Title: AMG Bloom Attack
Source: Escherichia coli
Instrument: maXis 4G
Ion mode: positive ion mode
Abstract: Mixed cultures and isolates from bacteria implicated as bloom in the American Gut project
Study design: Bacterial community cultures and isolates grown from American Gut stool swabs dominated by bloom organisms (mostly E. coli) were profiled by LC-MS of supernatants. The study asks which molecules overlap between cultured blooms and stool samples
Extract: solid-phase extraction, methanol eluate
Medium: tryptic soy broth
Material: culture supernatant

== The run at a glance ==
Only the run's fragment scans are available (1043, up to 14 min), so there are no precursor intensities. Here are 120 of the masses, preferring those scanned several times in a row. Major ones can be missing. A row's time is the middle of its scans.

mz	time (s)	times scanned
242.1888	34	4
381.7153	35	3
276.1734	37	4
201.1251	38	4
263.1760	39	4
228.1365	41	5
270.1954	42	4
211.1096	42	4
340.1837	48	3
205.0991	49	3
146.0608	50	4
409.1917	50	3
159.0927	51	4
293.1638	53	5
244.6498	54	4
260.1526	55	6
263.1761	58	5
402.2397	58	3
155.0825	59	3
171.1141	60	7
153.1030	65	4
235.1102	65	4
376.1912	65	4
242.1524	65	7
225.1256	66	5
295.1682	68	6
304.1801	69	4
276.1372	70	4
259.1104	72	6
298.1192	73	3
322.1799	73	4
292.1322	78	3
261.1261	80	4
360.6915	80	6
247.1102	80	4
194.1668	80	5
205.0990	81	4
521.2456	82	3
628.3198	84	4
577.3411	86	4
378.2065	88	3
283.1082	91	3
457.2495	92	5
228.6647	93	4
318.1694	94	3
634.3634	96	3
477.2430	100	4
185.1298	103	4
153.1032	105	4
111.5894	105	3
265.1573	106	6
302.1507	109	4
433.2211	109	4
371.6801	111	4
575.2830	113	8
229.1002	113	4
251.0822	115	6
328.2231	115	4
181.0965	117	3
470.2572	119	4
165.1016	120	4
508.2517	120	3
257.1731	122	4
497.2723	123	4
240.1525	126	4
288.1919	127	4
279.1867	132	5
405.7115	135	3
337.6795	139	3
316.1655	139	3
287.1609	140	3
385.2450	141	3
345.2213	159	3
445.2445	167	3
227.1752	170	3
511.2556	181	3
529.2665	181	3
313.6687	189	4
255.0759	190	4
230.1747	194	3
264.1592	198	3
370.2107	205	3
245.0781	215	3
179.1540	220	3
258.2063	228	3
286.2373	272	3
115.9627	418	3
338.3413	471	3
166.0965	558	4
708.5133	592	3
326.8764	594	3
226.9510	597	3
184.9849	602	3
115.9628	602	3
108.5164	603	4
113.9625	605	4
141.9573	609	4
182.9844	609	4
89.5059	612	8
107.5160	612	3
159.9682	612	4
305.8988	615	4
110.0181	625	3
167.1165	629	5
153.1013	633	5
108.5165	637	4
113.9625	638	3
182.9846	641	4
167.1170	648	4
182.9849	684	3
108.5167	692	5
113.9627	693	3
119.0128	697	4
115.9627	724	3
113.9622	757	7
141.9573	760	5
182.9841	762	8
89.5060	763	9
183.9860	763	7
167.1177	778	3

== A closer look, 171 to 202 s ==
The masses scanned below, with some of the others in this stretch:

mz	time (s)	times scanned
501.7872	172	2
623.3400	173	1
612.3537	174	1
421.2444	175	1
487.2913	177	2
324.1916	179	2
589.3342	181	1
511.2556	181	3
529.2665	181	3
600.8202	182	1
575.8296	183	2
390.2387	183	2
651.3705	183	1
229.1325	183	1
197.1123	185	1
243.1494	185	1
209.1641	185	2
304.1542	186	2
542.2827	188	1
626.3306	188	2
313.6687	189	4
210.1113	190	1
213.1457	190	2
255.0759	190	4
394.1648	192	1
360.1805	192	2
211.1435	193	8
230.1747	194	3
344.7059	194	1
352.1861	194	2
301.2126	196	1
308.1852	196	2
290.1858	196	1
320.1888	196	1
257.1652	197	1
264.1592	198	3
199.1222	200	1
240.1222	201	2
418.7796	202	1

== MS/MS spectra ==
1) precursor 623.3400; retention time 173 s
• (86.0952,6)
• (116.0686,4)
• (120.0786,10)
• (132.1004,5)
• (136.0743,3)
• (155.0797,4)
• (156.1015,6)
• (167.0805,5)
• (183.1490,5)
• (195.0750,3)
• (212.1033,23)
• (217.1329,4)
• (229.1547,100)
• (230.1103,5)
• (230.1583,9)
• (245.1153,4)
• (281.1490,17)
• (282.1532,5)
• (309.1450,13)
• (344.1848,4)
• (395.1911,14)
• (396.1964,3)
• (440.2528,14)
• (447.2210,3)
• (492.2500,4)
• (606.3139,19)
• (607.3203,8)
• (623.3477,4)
C29H47N6O9+; most likely C29H46N6O9 as [M+H]+. No structure assigned.
Peak assignments: 86.0952: C5H12N+ | 120.0786: C8H10N+ | 132.1004: C6H14NO2+ | 156.1015: C8H14NO2+ | 167.0805: C8H11N2O2+ | 183.1490: C10H19N2O+ | 217.1329: C13H17N2O+ | 229.1547: C11H21N2O3+ | 395.1911: C18H27N4O6+ | 440.2528: C25H34N3O4+ loss of C4H13N3O5 | 492.2500: C28H34N3O5+ | 606.3139: C29H44N5O9+ loss of NH3

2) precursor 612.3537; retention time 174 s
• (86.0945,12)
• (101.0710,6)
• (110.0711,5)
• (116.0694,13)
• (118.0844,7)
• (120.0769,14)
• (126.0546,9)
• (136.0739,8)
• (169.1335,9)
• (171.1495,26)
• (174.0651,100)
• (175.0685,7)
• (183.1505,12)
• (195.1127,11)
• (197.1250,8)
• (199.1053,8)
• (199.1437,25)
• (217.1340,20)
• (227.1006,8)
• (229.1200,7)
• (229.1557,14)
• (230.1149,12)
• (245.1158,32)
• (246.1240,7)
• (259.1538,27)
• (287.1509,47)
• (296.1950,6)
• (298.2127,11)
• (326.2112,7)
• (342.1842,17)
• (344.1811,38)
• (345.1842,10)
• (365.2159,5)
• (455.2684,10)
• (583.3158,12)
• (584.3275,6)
Low-mass fragments fit 118.0844 C5H12NO2+, 116.0694 C5H10NO2+, 101.0710 C4H9N2O+, 86.0945 C5H12N+.

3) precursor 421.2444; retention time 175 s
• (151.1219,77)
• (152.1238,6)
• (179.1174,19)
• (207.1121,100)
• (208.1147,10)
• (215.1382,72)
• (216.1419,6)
C21H33N4O5+; most likely C21H32N4O5 as [M+H]+. No structure assigned.
Peak assignments: 151.1219: C9H15N2+ | 179.1174: C10H15N2O+ | 207.1121: C11H15N2O2+ | 215.1382: C10H19N2O3+

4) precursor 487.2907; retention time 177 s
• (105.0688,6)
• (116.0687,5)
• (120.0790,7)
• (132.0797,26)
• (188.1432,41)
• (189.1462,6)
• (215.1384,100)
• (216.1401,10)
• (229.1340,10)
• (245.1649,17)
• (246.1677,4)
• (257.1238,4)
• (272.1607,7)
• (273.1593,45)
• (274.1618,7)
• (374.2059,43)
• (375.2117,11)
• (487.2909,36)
C26H39N4O5+; most likely C26H38N4O5 as [M+H]+. No structure assigned.
Peak assignments: 105.0688: C8H9+ | 120.0790: C8H10N+ | 132.0797: C9H10N+ | 188.1432: C13H18N+ | 215.1384: C10H19N2O3+ | 229.1340: C14H17N2O+ | 245.1649: C15H21N2O+ | 273.1593: C16H21N2O2+ | 487.2909: C26H39N4O5+ precursor

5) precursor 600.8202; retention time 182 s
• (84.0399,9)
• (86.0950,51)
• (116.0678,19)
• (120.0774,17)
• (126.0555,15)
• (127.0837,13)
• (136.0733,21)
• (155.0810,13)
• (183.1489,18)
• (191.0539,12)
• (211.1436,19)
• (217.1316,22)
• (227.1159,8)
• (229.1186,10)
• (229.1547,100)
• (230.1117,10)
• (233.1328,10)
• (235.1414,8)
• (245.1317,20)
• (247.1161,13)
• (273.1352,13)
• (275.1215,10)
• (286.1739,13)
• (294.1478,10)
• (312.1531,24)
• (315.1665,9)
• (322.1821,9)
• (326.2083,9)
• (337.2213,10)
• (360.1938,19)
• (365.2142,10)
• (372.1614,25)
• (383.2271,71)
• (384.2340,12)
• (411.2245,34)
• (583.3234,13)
Low-mass fragments fit 126.0555 C6H8NO2+, 86.0950 C5H12N+.

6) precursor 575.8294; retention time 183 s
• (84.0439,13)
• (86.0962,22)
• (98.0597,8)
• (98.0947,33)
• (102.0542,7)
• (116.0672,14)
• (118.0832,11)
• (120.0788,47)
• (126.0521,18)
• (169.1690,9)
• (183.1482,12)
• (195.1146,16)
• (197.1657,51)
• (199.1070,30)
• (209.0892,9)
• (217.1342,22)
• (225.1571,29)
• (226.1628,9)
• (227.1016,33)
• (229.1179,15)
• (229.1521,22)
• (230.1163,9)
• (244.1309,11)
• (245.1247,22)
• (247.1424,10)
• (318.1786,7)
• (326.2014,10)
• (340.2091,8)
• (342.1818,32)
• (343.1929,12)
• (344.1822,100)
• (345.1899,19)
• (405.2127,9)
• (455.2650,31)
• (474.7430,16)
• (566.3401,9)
Low-mass fragments fit 169.1690 C10H21N2+, 102.0542 C4H8NO2+, 98.0947 C6H12N+, 86.0962 C5H12N+.

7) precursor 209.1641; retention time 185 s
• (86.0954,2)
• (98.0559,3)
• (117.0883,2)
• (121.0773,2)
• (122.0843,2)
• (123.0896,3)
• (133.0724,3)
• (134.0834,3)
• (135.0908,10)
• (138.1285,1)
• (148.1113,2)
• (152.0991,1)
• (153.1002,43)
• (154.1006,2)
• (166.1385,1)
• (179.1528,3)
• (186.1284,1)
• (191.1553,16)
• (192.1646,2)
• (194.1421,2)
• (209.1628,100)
C12H21N2O+; most likely C12H20N2O as [M+H]+. No structure assigned. A better scan would help confirm this.
Ranked candidates for C12H20N2O [M+H]+: [4-[butyl(methyl)amino]-6-methyl-3-pyridinyl]methanol, CCCCN(C)c1cc(C)ncc1CO: 0.09 | Cc1cc(N(C)CC(C)C)c(CO)cn1: 0.09 | something else: 0.82
Peak assignments: 86.0954: C5H12N+ loss of C7H9NO | 123.0896: C7H11N2+ loss of C5H10O | 135.0908: C8H11N2+ loss of C4H10O | 153.1002: C8H13N2O+ loss of C4H8 | 179.1528: C11H19N2+ loss of CH2O | 209.1628: C12H21N2O+ precursor

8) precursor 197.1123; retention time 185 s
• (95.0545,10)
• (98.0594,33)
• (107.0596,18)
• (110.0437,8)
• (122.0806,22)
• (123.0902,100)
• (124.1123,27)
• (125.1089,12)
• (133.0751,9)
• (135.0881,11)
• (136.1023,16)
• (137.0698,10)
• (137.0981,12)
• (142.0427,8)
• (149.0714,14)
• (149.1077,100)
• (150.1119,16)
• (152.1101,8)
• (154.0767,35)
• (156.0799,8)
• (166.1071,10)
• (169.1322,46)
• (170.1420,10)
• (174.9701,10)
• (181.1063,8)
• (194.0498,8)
Precursor loses CH4S to 149.1077, C2H5NO2 to 122.0806. Low-mass fragments fit 124.1123 C8H14N+, 122.0806 C4H12NO3+.

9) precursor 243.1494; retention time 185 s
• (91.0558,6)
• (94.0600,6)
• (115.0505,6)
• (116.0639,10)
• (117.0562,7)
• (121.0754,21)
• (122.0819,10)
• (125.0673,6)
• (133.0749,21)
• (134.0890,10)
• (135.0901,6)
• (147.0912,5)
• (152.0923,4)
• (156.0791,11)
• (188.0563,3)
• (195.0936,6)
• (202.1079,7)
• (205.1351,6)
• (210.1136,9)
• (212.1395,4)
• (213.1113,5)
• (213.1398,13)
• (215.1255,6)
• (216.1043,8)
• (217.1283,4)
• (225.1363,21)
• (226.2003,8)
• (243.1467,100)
Best ion formula, uncertain: C15H19N2O+.
Ranked candidates for C15H18N2O [M+H]+: Cc1[nH]c(-c2ccccc2)c(N)c1C(=O)C(C)C: 0.32 | 1-phenyl-2-(3,5,6-trimethylpyrazin-2-yl)ethanol, Cc1nc(C)c(CC(O)c2ccccc2)nc1C: 0.04 | something else: 0.64
Peak assignments: 121.0754: C7H9N2+ loss of C8H10O | 133.0749: C8H9N2+ loss of C7H10O | 135.0901: C8H11N2+ loss of C7H8O | 147.0912: C9H11N2+ loss of C6H8O | 156.0791: C11H10N+ loss of C4H9NO | 225.1363: C15H17N2+ loss of H2O | 243.1467: C15H19N2O+ precursor

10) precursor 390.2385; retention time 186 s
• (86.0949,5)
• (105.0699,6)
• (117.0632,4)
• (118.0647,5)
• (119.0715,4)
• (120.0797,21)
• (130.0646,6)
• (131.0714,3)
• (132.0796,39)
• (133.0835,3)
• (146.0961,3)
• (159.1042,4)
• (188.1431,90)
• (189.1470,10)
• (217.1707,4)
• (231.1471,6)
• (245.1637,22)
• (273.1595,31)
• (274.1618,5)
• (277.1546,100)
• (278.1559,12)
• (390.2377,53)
Best ion formula, uncertain: C21H32N3O4+.
Peak assignments: 86.0949: C5H12N+ | 105.0699: C8H9+ | 118.0647: C8H8N+ | 120.0797: C8H10N+ | 130.0646: C9H8N+ | 132.0796: C9H10N+ | 188.1431: C13H18N+ | 231.1471: C14H19N2O+ loss of C7H13NO3 | 245.1637: C15H21N2O+ loss of C6H11NO3 | 273.1595: C16H21N2O2+ loss of C5H11NO2 | 390.2377: C21H32N3O4+ precursor

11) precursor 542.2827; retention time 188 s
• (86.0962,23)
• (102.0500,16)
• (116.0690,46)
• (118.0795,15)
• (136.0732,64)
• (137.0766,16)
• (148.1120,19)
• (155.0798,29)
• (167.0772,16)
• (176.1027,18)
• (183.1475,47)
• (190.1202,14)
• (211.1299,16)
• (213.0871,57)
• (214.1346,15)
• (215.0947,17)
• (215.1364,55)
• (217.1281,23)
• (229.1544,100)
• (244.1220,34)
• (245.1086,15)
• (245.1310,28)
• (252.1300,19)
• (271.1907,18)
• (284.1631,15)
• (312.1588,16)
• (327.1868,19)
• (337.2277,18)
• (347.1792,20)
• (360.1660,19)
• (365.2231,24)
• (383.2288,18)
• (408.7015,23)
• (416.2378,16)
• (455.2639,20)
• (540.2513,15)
Low-mass fragments fit 148.1120 C10H14N+, 116.0690 C5H10NO2+, 86.0962 C5H12N+.

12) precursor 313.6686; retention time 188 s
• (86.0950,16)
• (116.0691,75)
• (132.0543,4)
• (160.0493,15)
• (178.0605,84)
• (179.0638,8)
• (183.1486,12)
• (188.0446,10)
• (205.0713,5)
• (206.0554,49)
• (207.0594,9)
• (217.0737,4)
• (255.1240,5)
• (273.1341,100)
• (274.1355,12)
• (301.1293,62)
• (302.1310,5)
Low-mass fragments fit 86.0950 C5H12N+.

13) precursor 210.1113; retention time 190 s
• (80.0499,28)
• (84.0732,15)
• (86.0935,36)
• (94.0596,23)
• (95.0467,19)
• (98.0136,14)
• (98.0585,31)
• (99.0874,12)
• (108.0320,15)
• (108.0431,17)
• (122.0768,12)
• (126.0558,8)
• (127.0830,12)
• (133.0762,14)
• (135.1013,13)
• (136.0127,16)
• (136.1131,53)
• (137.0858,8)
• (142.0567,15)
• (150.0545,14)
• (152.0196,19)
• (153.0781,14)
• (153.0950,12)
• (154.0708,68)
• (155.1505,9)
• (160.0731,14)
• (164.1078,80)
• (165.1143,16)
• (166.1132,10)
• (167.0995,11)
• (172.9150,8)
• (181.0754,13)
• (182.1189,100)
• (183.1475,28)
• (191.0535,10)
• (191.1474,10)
Best ion formula, uncertain: C11H16NO3+.

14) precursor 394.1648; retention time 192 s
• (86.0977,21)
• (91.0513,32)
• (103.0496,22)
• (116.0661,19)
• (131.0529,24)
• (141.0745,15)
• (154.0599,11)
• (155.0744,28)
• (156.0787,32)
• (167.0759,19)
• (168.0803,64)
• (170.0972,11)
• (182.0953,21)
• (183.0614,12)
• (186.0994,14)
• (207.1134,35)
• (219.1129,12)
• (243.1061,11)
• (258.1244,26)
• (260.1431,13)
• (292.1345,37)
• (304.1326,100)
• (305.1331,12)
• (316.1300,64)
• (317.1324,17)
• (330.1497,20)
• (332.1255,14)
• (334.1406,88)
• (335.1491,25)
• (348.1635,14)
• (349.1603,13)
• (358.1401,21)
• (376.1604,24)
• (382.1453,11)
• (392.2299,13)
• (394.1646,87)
Best ion formula, uncertain: C23H24NO5+.
Peak assignments: 156.0787: C11H10N+ | 168.0803: C12H10N+ | 170.0972: C12H12N+ | 182.0953: C13H12N+ | 258.1244: C19H16N+ loss of C4H8O5 | 260.1431: C19H18N+ loss of C4H6O5 | 292.1345: C19H18NO2+ loss of C4H6O3 | 304.1326: C20H18NO2+ loss of C3H6O3 | 316.1300: C21H18NO2+ loss of C2H6O3 | 330.1497: C22H20NO2+ loss of CH2O2 + H2O | 332.1255: C21H18NO3+ loss of C2H6O2 | 334.1406: C21H20NO3+ loss of C2H4O2 | 358.1401: C23H20NO3+ loss of 2 H2O | 394.1646: C23H24NO5+ precursor

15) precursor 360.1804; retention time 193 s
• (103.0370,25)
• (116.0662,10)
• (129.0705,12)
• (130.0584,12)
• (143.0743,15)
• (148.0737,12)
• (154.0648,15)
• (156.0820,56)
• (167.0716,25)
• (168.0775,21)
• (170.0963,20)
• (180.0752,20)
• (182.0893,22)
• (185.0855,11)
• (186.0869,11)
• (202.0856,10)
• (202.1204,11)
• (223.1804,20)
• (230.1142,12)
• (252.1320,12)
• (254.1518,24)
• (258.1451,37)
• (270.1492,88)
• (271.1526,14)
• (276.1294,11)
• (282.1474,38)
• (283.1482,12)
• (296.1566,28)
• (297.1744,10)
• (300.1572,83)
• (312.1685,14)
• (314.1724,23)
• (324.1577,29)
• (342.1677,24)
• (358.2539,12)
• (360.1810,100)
Best ion formula, uncertain: C20H26NO5+.
Peak assignments: 103.0370: C4H7O3+ | 129.0705: C10H9+ | 148.0737: C9H10NO+ | 154.0648: C11H8N+ | 170.0963: C12H12N+ loss of C8H14O5 | 202.0856: C12H12NO2+ loss of C8H14O3 | 202.1204: C13H16NO+ loss of C7H10O4 | 254.1518: C17H20NO+ loss of C3H6O4 | 270.1492: C17H20NO2+ loss of C3H6O3 | 282.1474: C18H20NO2+ loss of C2H6O3 | 300.1572: C18H22NO3+ loss of C2H4O2 | 314.1724: C19H24NO3+ loss of CH2O2 | 324.1577: C20H22NO3+ loss of 2 H2O | 342.1677: C20H24NO4+ loss of H2O | 360.1810: C20H26NO5+ precursor

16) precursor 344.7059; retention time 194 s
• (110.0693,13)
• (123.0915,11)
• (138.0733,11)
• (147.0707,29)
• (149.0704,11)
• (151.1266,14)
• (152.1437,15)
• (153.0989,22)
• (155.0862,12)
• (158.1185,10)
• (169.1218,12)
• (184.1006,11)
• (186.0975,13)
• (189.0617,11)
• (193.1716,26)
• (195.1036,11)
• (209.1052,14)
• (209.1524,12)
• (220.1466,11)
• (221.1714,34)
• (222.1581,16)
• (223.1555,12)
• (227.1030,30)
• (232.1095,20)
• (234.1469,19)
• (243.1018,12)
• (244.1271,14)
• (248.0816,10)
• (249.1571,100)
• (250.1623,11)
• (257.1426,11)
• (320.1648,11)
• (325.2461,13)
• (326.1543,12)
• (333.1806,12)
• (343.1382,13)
Low-mass fragments fit 123.0915 C7H11N2+.

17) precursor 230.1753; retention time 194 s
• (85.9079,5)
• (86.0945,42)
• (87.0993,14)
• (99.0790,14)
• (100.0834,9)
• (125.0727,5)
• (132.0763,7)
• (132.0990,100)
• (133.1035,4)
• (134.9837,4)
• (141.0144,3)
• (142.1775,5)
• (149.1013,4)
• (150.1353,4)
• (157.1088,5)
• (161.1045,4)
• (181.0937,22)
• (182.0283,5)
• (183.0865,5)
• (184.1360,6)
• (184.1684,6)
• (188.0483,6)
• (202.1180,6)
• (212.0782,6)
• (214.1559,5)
Ion formula C12H24NO3+; adduct and structure open. A better scan would help confirm this. Some main peaks are unassigned, so the spectrum may be mixed.

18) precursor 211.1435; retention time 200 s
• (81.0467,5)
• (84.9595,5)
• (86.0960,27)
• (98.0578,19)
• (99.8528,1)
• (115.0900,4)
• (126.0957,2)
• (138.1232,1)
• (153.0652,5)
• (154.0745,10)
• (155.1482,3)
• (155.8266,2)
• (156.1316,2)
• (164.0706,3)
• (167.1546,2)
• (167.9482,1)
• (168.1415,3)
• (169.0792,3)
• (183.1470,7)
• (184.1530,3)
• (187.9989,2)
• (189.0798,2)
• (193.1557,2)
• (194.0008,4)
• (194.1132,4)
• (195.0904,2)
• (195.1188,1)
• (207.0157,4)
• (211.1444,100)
C11H19N2O2+; most likely C11H18N2O2 as [M+H]+. No structure assigned.

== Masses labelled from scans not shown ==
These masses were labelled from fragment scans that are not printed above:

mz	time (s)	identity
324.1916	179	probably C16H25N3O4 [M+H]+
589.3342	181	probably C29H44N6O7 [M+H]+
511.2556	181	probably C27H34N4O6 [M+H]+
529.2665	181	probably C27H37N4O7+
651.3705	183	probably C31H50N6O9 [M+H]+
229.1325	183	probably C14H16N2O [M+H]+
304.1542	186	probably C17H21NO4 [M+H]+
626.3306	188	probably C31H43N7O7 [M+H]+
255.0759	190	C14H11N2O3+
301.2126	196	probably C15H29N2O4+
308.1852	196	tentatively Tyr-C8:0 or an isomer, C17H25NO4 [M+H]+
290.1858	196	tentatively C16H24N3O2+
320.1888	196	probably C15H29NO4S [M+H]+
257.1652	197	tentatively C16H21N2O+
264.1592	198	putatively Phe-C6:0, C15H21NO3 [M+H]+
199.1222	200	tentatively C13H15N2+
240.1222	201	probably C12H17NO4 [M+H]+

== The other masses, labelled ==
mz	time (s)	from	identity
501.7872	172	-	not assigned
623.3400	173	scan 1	probably C29H46N6O9 [M+H]+
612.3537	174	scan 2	not assigned
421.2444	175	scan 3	probably C21H32N4O5 [M+H]+
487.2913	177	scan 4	probably C26H38N4O5 [M+H]+
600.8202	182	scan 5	not assigned
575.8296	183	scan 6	not assigned
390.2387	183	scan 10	tentatively C21H32N3O4+
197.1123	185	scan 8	not assigned
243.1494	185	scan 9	tentatively C15H19N2O+
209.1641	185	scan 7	probably C12H20N2O [M+H]+
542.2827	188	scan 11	not assigned
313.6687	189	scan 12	not assigned
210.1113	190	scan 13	tentatively C11H16NO3+
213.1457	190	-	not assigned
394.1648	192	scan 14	tentatively C23H24NO5+
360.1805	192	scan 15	tentatively C20H26NO5+
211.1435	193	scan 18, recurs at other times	probably C11H18N2O2 [M+H]+ (perhaps background, or a peak's tail)
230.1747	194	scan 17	probably C12H24NO3+ (the spectrum may be mixed)
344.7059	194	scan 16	not assigned
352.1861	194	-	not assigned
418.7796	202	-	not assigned